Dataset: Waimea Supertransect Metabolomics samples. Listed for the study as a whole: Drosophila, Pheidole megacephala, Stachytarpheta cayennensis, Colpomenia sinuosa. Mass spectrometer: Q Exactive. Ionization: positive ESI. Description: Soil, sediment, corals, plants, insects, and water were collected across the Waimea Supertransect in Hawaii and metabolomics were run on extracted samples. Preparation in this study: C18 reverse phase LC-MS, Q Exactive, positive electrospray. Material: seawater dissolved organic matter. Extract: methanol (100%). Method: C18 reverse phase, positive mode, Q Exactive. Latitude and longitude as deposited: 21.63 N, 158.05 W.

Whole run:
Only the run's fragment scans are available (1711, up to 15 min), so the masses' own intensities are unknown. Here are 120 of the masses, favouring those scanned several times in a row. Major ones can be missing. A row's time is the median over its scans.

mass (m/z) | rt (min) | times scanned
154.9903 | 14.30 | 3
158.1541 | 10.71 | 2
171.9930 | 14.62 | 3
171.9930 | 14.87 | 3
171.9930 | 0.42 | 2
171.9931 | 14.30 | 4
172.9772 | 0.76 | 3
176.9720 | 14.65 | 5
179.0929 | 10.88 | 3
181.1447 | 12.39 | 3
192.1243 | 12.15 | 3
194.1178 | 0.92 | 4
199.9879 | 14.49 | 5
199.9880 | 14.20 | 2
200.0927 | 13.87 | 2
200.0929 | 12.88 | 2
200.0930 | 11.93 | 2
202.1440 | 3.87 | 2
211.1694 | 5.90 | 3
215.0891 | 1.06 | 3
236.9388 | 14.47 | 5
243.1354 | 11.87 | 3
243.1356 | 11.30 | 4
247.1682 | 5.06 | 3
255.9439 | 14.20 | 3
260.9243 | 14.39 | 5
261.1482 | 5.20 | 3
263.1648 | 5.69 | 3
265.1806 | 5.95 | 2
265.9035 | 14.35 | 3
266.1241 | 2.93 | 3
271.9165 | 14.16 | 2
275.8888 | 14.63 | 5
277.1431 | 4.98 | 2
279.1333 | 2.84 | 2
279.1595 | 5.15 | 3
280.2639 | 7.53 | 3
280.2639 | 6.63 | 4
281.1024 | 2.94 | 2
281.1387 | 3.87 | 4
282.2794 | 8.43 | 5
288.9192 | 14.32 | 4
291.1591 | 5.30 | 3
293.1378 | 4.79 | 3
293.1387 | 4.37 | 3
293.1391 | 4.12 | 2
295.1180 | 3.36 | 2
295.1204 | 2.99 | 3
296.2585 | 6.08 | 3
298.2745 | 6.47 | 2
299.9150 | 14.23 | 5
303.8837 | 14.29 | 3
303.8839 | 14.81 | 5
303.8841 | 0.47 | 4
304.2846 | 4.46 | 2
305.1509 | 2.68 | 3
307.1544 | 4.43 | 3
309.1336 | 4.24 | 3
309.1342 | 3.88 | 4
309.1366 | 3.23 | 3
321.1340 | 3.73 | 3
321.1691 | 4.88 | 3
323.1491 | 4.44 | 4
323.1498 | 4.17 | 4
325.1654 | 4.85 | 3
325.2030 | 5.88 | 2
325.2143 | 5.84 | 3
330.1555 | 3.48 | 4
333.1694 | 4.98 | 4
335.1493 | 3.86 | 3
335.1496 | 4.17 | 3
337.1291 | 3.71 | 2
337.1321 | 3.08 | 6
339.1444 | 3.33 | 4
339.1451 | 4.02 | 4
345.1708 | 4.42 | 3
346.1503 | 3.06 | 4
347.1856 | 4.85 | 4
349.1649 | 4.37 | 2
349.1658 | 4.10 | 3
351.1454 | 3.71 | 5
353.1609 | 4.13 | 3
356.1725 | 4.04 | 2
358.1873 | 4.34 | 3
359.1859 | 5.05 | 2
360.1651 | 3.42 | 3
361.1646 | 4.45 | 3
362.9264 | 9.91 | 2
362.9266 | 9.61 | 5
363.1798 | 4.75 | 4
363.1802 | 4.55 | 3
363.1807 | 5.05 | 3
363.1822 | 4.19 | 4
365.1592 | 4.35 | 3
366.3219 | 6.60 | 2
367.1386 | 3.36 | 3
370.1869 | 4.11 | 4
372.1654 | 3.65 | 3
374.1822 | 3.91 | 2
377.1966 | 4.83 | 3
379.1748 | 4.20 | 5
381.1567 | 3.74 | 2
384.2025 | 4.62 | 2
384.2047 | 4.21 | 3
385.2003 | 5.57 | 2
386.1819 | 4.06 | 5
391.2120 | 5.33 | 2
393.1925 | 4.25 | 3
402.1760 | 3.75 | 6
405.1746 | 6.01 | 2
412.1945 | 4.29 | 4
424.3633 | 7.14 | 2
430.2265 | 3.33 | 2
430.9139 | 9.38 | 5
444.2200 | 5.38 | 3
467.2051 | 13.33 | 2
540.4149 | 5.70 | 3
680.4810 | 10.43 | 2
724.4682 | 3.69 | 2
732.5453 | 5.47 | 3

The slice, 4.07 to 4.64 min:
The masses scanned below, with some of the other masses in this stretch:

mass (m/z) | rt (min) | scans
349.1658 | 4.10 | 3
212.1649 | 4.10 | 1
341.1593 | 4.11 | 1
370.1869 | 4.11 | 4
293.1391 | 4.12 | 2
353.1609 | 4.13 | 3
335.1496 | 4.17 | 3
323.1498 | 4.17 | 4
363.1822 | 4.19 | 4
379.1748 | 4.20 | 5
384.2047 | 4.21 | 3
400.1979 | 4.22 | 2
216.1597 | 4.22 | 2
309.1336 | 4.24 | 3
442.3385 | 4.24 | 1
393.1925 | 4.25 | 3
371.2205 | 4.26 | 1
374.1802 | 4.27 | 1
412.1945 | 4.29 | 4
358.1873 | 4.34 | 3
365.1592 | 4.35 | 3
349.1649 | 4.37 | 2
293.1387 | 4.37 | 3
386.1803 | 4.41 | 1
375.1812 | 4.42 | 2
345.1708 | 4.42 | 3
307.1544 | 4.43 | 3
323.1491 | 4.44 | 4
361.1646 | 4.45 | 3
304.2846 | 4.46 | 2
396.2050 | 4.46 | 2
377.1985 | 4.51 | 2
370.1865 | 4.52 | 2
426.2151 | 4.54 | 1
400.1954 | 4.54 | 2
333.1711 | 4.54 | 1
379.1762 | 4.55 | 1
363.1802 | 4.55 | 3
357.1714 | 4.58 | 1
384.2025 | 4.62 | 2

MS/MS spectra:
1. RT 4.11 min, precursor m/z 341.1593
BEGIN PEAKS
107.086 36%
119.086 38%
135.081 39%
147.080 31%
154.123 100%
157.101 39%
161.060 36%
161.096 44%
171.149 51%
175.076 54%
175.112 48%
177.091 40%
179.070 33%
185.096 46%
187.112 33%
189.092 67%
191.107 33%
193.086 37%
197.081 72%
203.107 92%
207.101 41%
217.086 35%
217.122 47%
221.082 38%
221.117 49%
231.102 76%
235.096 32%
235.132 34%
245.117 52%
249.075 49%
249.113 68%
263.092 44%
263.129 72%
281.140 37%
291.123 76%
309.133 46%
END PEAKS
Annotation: Likely metal adduct ion.

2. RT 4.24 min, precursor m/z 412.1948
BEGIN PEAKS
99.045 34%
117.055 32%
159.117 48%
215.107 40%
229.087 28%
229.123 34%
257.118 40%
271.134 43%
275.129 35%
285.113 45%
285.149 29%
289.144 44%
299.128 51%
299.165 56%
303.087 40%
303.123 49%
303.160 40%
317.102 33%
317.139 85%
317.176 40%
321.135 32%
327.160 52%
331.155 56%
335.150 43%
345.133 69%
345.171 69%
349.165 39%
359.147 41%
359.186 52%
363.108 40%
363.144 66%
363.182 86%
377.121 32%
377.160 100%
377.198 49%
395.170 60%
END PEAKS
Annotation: Ion C20H30NO8+, likely [M+NH4]+ of C20H26O8; structure open. This scan alone may not settle the call.
Peak assignments: 99.045 C5H7O2+ | 117.055 C5H9O3+ | 159.117 C12H15+ | 215.107 C14H15O2+ | 229.123 C15H17O2+ | 271.134 C17H19O3+ | 275.129 C16H19O4+ | 285.113 C17H17O4+ | 285.149 C18H21O3+ | 289.144 C17H21O4+ | 299.128 C18H19O4+ | 299.165 C19H23O3+ | 303.123 C17H19O5+ | 303.160 C18H23O4+ | 317.102 C17H17O6+ | 317.139 C18H21O5+ | 317.176 C19H25O4+ | 321.135 C17H21O6+ | 331.155 C19H23O5+ | 335.150 C18H23O6+ | 345.133 C19H21O6+ | 349.165 C19H25O6+ | 363.144 C19H23O7+ | 377.160 C20H25O7+ | 395.170 C20H27O8+

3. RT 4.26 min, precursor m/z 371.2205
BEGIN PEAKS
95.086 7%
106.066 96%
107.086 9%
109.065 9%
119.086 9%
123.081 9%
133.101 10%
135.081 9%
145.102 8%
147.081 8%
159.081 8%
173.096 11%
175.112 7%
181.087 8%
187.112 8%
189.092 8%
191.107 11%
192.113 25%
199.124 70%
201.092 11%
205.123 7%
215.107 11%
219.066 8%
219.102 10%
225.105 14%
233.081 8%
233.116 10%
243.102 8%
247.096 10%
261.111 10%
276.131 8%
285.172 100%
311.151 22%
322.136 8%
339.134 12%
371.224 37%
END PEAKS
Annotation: Fragments with one fitting formula: 145.102 C11H13+, 133.101 C10H13+, 123.081 C8H11O+, 119.086 C9H11+, 109.065 C7H9O+, 107.086 C8H11+, 106.066 C7H8N+, 95.086 C7H11+.

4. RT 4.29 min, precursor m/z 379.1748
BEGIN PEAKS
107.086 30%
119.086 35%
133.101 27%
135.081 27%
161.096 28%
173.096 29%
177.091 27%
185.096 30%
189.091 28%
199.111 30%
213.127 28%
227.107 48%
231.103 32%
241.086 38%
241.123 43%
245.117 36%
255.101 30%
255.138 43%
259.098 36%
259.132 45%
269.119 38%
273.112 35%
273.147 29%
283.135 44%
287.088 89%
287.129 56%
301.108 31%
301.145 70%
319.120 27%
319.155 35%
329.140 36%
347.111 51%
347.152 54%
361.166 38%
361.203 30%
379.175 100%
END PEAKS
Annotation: Ion C20H27O7+, likely [M+H]+ of C20H26O7; structure open.
Peak assignments: 107.086 C8H11+ | 119.086 C9H11+ | 133.101 C10H13+ | 135.081 C9H11O+ | 161.096 C11H13O+ | 173.096 C12H13O+ | 177.091 C11H13O2+ | 185.096 C13H13O+ | 189.091 C12H13O2+ | 213.127 C15H17O+ | 227.107 C15H15O2+ | 231.103 C14H15O3+ | 241.123 C16H17O2+ | 245.117 C15H17O3+ | 255.138 C17H19O2+ | 259.098 C15H15O4+ | 269.119 C17H17O3+ | 273.112 C16H17O4+ | 283.135 C18H19O3+ | 287.129 C17H19O4+ | 301.108 C17H17O5+ | 301.145 C18H21O4+ | 319.120 C17H19O6+ | 319.155 C18H23O5+ | 329.140 C19H21O5+ | 347.152 C19H23O6+ | 361.166 C20H25O6+ | 379.175 C20H27O7+ precursor

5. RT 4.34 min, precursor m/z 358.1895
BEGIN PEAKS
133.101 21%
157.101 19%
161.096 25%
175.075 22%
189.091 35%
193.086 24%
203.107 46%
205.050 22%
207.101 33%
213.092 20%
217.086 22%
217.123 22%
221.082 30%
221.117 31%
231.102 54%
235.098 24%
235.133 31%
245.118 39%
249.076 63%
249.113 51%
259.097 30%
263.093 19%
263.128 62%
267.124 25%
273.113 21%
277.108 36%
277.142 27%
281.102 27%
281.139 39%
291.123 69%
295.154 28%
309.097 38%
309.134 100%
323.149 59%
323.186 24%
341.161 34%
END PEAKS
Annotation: Fragments with one fitting formula: 157.101 C12H13+, 133.101 C10H13+.

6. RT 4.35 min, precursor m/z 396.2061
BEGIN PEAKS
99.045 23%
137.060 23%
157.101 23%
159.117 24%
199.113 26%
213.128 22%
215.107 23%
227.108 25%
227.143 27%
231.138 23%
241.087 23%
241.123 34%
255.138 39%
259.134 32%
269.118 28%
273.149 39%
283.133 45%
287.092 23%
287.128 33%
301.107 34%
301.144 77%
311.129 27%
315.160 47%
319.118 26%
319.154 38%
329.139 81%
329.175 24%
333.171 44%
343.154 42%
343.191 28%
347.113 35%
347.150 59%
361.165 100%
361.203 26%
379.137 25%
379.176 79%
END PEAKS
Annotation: Fragments with one fitting formula: 159.117 C12H15+, 157.101 C12H13+, 99.045 C5H7O2+.

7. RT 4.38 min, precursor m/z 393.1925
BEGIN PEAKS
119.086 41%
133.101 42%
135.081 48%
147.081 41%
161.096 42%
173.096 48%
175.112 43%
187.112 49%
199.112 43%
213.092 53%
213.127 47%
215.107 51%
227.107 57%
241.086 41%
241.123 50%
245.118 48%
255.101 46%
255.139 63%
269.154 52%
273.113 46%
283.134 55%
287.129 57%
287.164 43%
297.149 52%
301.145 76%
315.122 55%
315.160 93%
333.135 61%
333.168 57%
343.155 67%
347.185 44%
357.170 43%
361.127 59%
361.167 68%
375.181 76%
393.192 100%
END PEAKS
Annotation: Ion C21H29O7+, likely [M+H]+ of C21H28O7; structure open.
Peak assignments: 119.086 C9H11+ | 133.101 C10H13+ | 135.081 C9H11O+ | 147.081 C10H11O+ | 161.096 C11H13O+ | 173.096 C12H13O+ | 175.112 C12H15O+ | 187.112 C13H15O+ | 199.112 C14H15O+ | 213.092 C14H13O2+ | 215.107 C14H15O2+ | 227.107 C15H15O2+ | 241.123 C16H17O2+ | 245.118 C15H17O3+ | 255.139 C17H19O2+ | 269.154 C18H21O2+ | 273.113 C16H17O4+ | 283.134 C18H19O3+ | 287.129 C17H19O4+ | 287.164 C18H23O3+ | 297.149 C19H21O3+ | 301.145 C18H21O4+ | 315.122 C18H19O5+ | 315.160 C19H23O4+ | 333.135 C18H21O6+ | 343.155 C20H23O5+ | 347.185 C20H27O5+ | 357.170 C21H25O5+ | 361.167 C20H25O6+ | 375.181 C21H27O6+ | 393.192 C21H29O7+ precursor

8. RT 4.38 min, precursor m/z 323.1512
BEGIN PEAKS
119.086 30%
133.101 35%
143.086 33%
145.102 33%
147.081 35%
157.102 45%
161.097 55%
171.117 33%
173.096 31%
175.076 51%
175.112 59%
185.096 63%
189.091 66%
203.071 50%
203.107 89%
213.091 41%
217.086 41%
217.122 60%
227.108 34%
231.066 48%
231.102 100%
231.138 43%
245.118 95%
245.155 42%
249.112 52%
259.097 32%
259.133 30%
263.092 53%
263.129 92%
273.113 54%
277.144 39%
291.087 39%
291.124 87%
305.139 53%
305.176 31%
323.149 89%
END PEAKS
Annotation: Ion C17H23O6+, likely [M+H]+ of C17H22O6; structure open.
Peak assignments: 119.086 C9H11+ | 133.101 C10H13+ | 143.086 C11H11+ | 145.102 C11H13+ | 147.081 C10H11O+ | 157.102 C12H13+ | 161.097 C11H13O+ | 171.117 C13H15+ | 173.096 C12H13O+ | 175.076 C11H11O2+ | 175.112 C12H15O+ | 185.096 C13H13O+ | 189.091 C12H13O2+ | 203.071 C12H11O3+ | 203.107 C13H15O2+ | 213.091 C14H13O2+ | 217.086 C13H13O3+ | 217.122 C14H17O2+ | 227.108 C15H15O2+ | 231.102 C14H15O3+ | 231.138 C15H19O2+ | 245.118 C15H17O3+ | 245.155 C16H21O2+ | 249.112 C14H17O4+ | 259.097 C15H15O4+ | 259.133 C16H19O3+ | 263.092 C14H15O5+ | 263.129 C15H19O4+ | 273.113 C16H17O4+ | 277.144 C16H21O4+ | 291.124 C16H19O5+ | 305.139 C17H21O5+ | 323.149 C17H23O6+ precursor

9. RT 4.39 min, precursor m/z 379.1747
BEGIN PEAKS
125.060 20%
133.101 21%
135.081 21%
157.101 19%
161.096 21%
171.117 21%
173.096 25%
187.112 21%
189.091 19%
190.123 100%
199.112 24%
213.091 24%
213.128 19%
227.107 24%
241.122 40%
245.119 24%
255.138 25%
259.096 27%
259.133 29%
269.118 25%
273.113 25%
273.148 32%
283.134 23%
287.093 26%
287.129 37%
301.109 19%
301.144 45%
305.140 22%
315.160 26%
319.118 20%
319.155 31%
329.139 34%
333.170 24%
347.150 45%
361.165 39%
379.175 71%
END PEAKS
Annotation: Ion C20H27O7+, likely [M+H]+ of C20H26O7; structure open.
Peak assignments: 125.060 C7H9O2+ | 133.101 C10H13+ | 135.081 C9H11O+ | 161.096 C11H13O+ | 171.117 C13H15+ | 173.096 C12H13O+ | 187.112 C13H15O+ | 189.091 C12H13O2+ | 199.112 C14H15O+ | 213.091 C14H13O2+ | 213.128 C15H17O+ | 227.107 C15H15O2+ | 241.122 C16H17O2+ | 245.119 C15H17O3+ | 259.133 C16H19O3+ | 269.118 C17H17O3+ | 273.113 C16H17O4+ | 283.134 C18H19O3+ | 287.129 C17H19O4+ | 301.109 C17H17O5+ | 301.144 C18H21O4+ | 305.140 C17H21O5+ | 315.160 C19H23O4+ | 319.118 C17H19O6+ | 319.155 C18H23O5+ | 329.139 C19H21O5+ | 333.170 C19H25O5+ | 347.150 C19H23O6+ | 361.165 C20H25O6+ | 379.175 C20H27O7+ precursor

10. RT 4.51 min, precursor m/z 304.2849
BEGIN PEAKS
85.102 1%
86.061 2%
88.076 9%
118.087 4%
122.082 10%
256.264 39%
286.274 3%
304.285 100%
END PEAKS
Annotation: [M+H]+ of C17H37NO3; a weak lead is N,N-bis(2-hydroxyethyl)tridecan-1-amine oxide, CCCCCCCCCCCCC[N+]([O-])(CCO)CCO or something close to it.
Peak assignments: 88.076 C4H10NO+ | 118.087 C5H12NO2+ | 122.082 C4H12NO3+ | 256.264 C16H34NO+ | 286.274 C17H36NO2+ | 304.285 C17H38NO3+ precursor

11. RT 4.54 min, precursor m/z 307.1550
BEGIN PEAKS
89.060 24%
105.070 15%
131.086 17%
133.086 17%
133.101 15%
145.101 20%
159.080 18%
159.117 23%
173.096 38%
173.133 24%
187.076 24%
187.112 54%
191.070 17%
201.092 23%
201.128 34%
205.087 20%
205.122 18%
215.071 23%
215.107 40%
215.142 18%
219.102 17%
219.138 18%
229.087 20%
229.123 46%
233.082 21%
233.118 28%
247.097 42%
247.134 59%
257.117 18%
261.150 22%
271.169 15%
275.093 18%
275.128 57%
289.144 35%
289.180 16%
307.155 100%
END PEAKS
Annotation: The ion is C17H23O5+.
Peak assignments: 105.070 C8H9+ | 131.086 C10H11+ | 133.101 C10H13+ | 145.101 C11H13+ | 159.080 C11H11O+ | 159.117 C12H15+ | 173.096 C12H13O+ | 173.133 C13H17+ | 187.076 C12H11O2+ | 187.112 C13H15O+ | 191.070 C11H11O3+ | 201.092 C13H13O2+ | 201.128 C14H17O+ | 205.087 C12H13O3+ | 205.122 C13H17O2+ | 215.107 C14H15O2+ | 219.102 C13H15O3+ | 219.138 C14H19O2+ | 229.087 C14H13O3+ | 229.123 C15H17O2+ | 233.082 C13H13O4+ | 233.118 C14H17O3+ | 247.097 C14H15O4+ | 247.134 C15H19O3+ | 257.117 C16H17O3+ | 261.150 C16H21O3+ | 275.128 C16H19O4+ | 289.144 C17H21O4+ | 307.155 C17H23O5+ precursor

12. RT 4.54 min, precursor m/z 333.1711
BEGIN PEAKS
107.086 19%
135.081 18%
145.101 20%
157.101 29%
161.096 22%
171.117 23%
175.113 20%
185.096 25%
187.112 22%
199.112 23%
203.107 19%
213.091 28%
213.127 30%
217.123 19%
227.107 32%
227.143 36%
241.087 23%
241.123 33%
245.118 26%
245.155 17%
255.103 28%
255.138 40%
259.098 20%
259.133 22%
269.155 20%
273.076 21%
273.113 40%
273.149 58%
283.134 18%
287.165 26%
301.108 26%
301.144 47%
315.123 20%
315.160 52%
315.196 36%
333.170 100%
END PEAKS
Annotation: The ion is C19H25O5+.
Peak assignments: 107.086 C8H11+ | 135.081 C9H11O+ | 145.101 C11H13+ | 157.101 C12H13+ | 161.096 C11H13O+ | 171.117 C13H15+ | 175.113 C12H15O+ | 185.096 C13H13O+ | 187.112 C13H15O+ | 199.112 C14H15O+ | 203.107 C13H15O2+ | 213.091 C14H13O2+ | 213.127 C15H17O+ | 217.123 C14H17O2+ | 227.107 C15H15O2+ | 227.143 C16H19O+ | 241.123 C16H17O2+ | 245.118 C15H17O3+ | 245.155 C16H21O2+ | 255.103 C16H15O3+ | 255.138 C17H19O2+ | 259.098 C15H15O4+ | 259.133 C16H19O3+ | 269.155 C18H21O2+ | 273.113 C16H17O4+ | 273.149 C17H21O3+ | 283.134 C18H19O3+ | 287.165 C18H23O3+ | 301.144 C18H21O4+ | 315.160 C19H23O4+ | 333.170 C19H25O5+ precursor

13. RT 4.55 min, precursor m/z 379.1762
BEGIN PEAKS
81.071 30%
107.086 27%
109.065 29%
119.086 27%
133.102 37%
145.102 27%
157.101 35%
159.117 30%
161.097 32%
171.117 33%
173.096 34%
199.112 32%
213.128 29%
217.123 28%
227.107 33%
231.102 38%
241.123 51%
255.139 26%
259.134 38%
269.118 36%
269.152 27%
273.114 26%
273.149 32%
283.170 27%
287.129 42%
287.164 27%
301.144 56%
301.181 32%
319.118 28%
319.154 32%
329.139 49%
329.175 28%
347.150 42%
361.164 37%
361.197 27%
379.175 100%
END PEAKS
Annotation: Ion C20H27O7+, likely [M+H]+ of C20H26O7; structure open.
Peak assignments: 81.071 C6H9+ | 107.086 C8H11+ | 109.065 C7H9O+ | 119.086 C9H11+ | 133.102 C10H13+ | 145.102 C11H13+ | 157.101 C12H13+ | 159.117 C12H15+ | 161.097 C11H13O+ | 171.117 C13H15+ | 173.096 C12H13O+ | 199.112 C14H15O+ | 213.128 C15H17O+ | 217.123 C14H17O2+ | 227.107 C15H15O2+ | 231.102 C14H15O3+ | 241.123 C16H17O2+ | 255.139 C17H19O2+ | 259.134 C16H19O3+ | 269.118 C17H17O3+ | 273.114 C16H17O4+ | 273.149 C17H21O3+ | 283.170 C19H23O2+ | 287.129 C17H19O4+ | 287.164 C18H23O3+ | 301.144 C18H21O4+ | 301.181 C19H25O3+ | 319.118 C17H19O6+ | 319.154 C18H23O5+ | 329.139 C19H21O5+ | 347.150 C19H23O6+ | 361.164 C20H25O6+ | 379.175 C20H27O7+ precursor

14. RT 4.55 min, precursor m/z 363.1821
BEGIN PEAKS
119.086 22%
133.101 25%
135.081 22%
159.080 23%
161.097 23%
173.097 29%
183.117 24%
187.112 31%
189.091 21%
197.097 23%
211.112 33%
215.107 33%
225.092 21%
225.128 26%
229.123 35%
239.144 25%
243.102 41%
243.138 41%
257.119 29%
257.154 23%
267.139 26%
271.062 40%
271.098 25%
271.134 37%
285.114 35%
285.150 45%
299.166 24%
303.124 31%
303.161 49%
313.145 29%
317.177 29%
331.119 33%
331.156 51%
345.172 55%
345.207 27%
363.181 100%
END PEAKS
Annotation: Ion C20H27O6+, likely [M+H]+ of C20H26O6; structure open.
Peak assignments: 119.086 C9H11+ | 133.101 C10H13+ | 135.081 C9H11O+ | 159.080 C11H11O+ | 161.097 C11H13O+ | 173.097 C12H13O+ | 183.117 C14H15+ | 187.112 C13H15O+ | 189.091 C12H13O2+ | 197.097 C14H13O+ | 211.112 C15H15O+ | 215.107 C14H15O2+ | 225.128 C16H17O+ | 229.123 C15H17O2+ | 239.144 C17H19O+ | 243.102 C15H15O3+ | 243.138 C16H19O2+ | 257.119 C16H17O3+ | 257.154 C17H21O2+ | 267.139 C18H19O2+ | 271.134 C17H19O3+ | 285.114 C17H17O4+ | 285.150 C18H21O3+ | 299.166 C19H23O3+ | 303.124 C17H19O5+ | 303.161 C18H23O4+ | 313.145 C19H21O4+ | 317.177 C19H25O4+ | 331.156 C19H23O5+ | 345.172 C20H25O5+ | 363.181 C20H27O6+ precursor

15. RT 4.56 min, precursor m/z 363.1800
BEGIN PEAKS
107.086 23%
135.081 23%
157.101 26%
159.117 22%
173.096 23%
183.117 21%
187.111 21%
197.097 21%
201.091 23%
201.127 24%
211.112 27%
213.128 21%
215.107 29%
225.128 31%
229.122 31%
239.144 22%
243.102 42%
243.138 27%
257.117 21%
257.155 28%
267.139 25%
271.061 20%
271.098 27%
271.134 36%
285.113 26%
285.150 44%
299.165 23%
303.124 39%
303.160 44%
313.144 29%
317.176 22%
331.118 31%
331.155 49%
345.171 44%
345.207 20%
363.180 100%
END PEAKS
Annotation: The ion is C20H27O6+.
Peak assignments: 107.086 C8H11+ | 135.081 C9H11O+ | 157.101 C12H13+ | 159.117 C12H15+ | 173.096 C12H13O+ | 183.117 C14H15+ | 197.097 C14H13O+ | 201.091 C13H13O2+ | 201.127 C14H17O+ | 211.112 C15H15O+ | 213.128 C15H17O+ | 215.107 C14H15O2+ | 225.128 C16H17O+ | 229.122 C15H17O2+ | 239.144 C17H19O+ | 243.102 C15H15O3+ | 243.138 C16H19O2+ | 257.117 C16H17O3+ | 257.155 C17H21O2+ | 267.139 C18H19O2+ | 271.134 C17H19O3+ | 285.113 C17H17O4+ | 285.150 C18H21O3+ | 299.165 C19H23O3+ | 303.124 C17H19O5+ | 303.160 C18H23O4+ | 313.144 C19H21O4+ | 317.176 C19H25O4+ | 331.155 C19H23O5+ | 345.171 C20H25O5+ | 363.180 C20H27O6+ precursor

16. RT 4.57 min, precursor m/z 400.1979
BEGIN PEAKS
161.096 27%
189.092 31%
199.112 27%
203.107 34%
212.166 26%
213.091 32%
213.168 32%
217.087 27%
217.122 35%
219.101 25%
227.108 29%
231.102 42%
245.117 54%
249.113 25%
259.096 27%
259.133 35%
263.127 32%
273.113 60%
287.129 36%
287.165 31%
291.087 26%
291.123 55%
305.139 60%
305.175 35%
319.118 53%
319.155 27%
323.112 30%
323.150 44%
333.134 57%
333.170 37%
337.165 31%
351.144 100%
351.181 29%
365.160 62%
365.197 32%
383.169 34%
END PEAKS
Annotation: The ion is C19H30NO8+.
Peak assignments: 161.096 C11H13O+ | 189.092 C12H13O2+ | 199.112 C14H15O+ | 203.107 C13H15O2+ | 212.166 C12H22NO2+ | 213.091 C14H13O2+ | 217.087 C13H13O3+ | 217.122 C14H17O2+ | 249.113 C14H17O4+ | 259.133 C16H19O3+ | 273.113 C16H17O4+ | 287.129 C17H19O4+ | 287.165 C18H23O3+ | 291.123 C16H19O5+ | 305.139 C17H21O5+ | 305.175 C18H25O4+ | 319.118 C17H19O6+ | 319.155 C18H23O5+ | 323.150 C17H23O6+ | 333.134 C18H21O6+ | 337.165 C18H25O6+ | 351.144 C18H23O7+ | 365.160 C19H25O7+

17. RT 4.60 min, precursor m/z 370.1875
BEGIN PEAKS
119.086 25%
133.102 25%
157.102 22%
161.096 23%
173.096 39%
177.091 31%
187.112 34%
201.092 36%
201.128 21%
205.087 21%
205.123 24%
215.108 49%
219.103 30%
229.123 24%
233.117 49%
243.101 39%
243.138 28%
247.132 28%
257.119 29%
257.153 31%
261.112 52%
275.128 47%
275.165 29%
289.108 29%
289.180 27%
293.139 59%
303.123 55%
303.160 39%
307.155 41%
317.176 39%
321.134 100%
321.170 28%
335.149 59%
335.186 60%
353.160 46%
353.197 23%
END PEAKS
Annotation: Ion C18H28NO7+, likely [M+NH4]+ of C18H24O7; structure open.
Peak assignments: 119.086 C9H11+ | 133.102 C10H13+ | 157.102 C12H13+ | 161.096 C11H13O+ | 173.096 C12H13O+ | 177.091 C11H13O2+ | 187.112 C13H15O+ | 201.092 C13H13O2+ | 201.128 C14H17O+ | 205.087 C12H13O3+ | 205.123 C13H17O2+ | 219.103 C13H15O3+ | 229.123 C15H17O2+ | 233.117 C14H17O3+ | 243.101 C15H15O3+ | 243.138 C16H19O2+ | 257.119 C16H17O3+ | 261.112 C15H17O4+ | 275.128 C16H19O4+ | 275.165 C17H23O3+ | 289.108 C16H17O5+ | 293.139 C16H21O5+ | 303.123 C17H19O5+ | 307.155 C17H23O5+ | 321.134 C17H21O6+ | 335.149 C18H23O6+ | 353.160 C18H25O7+

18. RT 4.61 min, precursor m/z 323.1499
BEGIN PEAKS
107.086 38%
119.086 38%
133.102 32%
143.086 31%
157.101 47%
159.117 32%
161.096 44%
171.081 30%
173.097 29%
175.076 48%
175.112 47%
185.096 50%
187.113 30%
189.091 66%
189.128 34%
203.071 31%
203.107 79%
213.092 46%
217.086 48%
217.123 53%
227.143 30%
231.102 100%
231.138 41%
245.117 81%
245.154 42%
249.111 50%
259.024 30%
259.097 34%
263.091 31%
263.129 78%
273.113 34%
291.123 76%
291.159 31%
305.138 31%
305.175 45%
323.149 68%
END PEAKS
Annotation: The ion is C17H23O6+.
Peak assignments: 107.086 C8H11+ | 119.086 C9H11+ | 133.102 C10H13+ | 143.086 C11H11+ | 157.101 C12H13+ | 159.117 C12H15+ | 161.096 C11H13O+ | 171.081 C12H11O+ | 173.097 C12H13O+ | 175.076 C11H11O2+ | 175.112 C12H15O+ | 185.096 C13H13O+ | 187.113 C13H15O+ | 189.091 C12H13O2+ | 189.128 C13H17O+ | 203.071 C12H11O3+ | 203.107 C13H15O2+ | 213.092 C14H13O2+ | 217.086 C13H13O3+ | 217.123 C14H17O2+ | 227.143 C16H19O+ | 231.102 C14H15O3+ | 231.138 C15H19O2+ | 245.117 C15H17O3+ | 245.154 C16H21O2+ | 259.097 C15H15O4+ | 263.129 C15H19O4+ | 273.113 C16H17O4+ | 291.123 C16H19O5+ | 305.138 C17H21O5+ | 323.149 C17H23O6+ precursor

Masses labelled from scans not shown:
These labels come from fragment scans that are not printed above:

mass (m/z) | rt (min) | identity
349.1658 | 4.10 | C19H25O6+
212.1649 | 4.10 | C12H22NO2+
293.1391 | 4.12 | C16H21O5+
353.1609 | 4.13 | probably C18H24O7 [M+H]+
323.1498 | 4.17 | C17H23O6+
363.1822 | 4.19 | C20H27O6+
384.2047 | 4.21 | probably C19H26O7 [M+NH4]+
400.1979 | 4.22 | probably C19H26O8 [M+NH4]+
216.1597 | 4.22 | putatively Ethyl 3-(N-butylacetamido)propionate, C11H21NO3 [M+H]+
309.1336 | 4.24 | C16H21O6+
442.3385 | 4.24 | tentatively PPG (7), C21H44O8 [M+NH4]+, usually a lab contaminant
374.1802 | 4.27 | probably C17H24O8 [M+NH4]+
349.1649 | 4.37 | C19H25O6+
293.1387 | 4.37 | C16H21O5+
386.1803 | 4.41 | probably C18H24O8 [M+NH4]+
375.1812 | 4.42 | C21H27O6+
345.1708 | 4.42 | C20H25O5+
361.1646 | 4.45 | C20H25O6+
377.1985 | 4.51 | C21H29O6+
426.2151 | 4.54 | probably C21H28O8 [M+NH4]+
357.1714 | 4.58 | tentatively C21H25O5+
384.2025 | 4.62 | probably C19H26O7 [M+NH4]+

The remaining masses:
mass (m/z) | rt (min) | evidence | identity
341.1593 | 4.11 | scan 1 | probably a metal adduct ion
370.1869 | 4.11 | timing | probably [M+NH4]+ of the molecule that gives 353.1609 (C18H24O7)
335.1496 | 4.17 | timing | probably [M+H-H2O]+ of the molecule that gives 353.1609 (C18H24O7)
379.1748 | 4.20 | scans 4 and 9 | probably C20H26O7 [M+H]+
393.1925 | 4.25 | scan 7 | probably C21H28O7 [M+H]+
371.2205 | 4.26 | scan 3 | unassigned
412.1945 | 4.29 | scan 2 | probably C20H26O8 [M+NH4]+
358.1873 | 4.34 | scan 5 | unassigned
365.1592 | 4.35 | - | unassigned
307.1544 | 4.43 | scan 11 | C17H23O5+
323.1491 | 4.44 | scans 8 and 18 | probably C17H22O6 [M+H]+
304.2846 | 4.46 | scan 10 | tentatively N,N-bis(2-hydroxyethyl)tridecan-1-amine oxide or an isomer, C17H37NO3 [M+H]+, usually a lab contaminant
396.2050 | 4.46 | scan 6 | unassigned
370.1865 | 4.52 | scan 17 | probably C18H24O7 [M+NH4]+
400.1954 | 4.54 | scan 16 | C19H30NO8+
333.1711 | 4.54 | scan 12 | C19H25O5+
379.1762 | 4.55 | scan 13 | probably C20H26O7 [M+H]+
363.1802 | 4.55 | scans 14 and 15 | probably C20H26O6 [M+H]+

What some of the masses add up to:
- At 4.13 min, 3 masses probably come from one molecule, C18H24O7: 353.1609 [M+H]+, 370.1869 [M+NH4]+ and 335.1496 [M+H-H2O]+.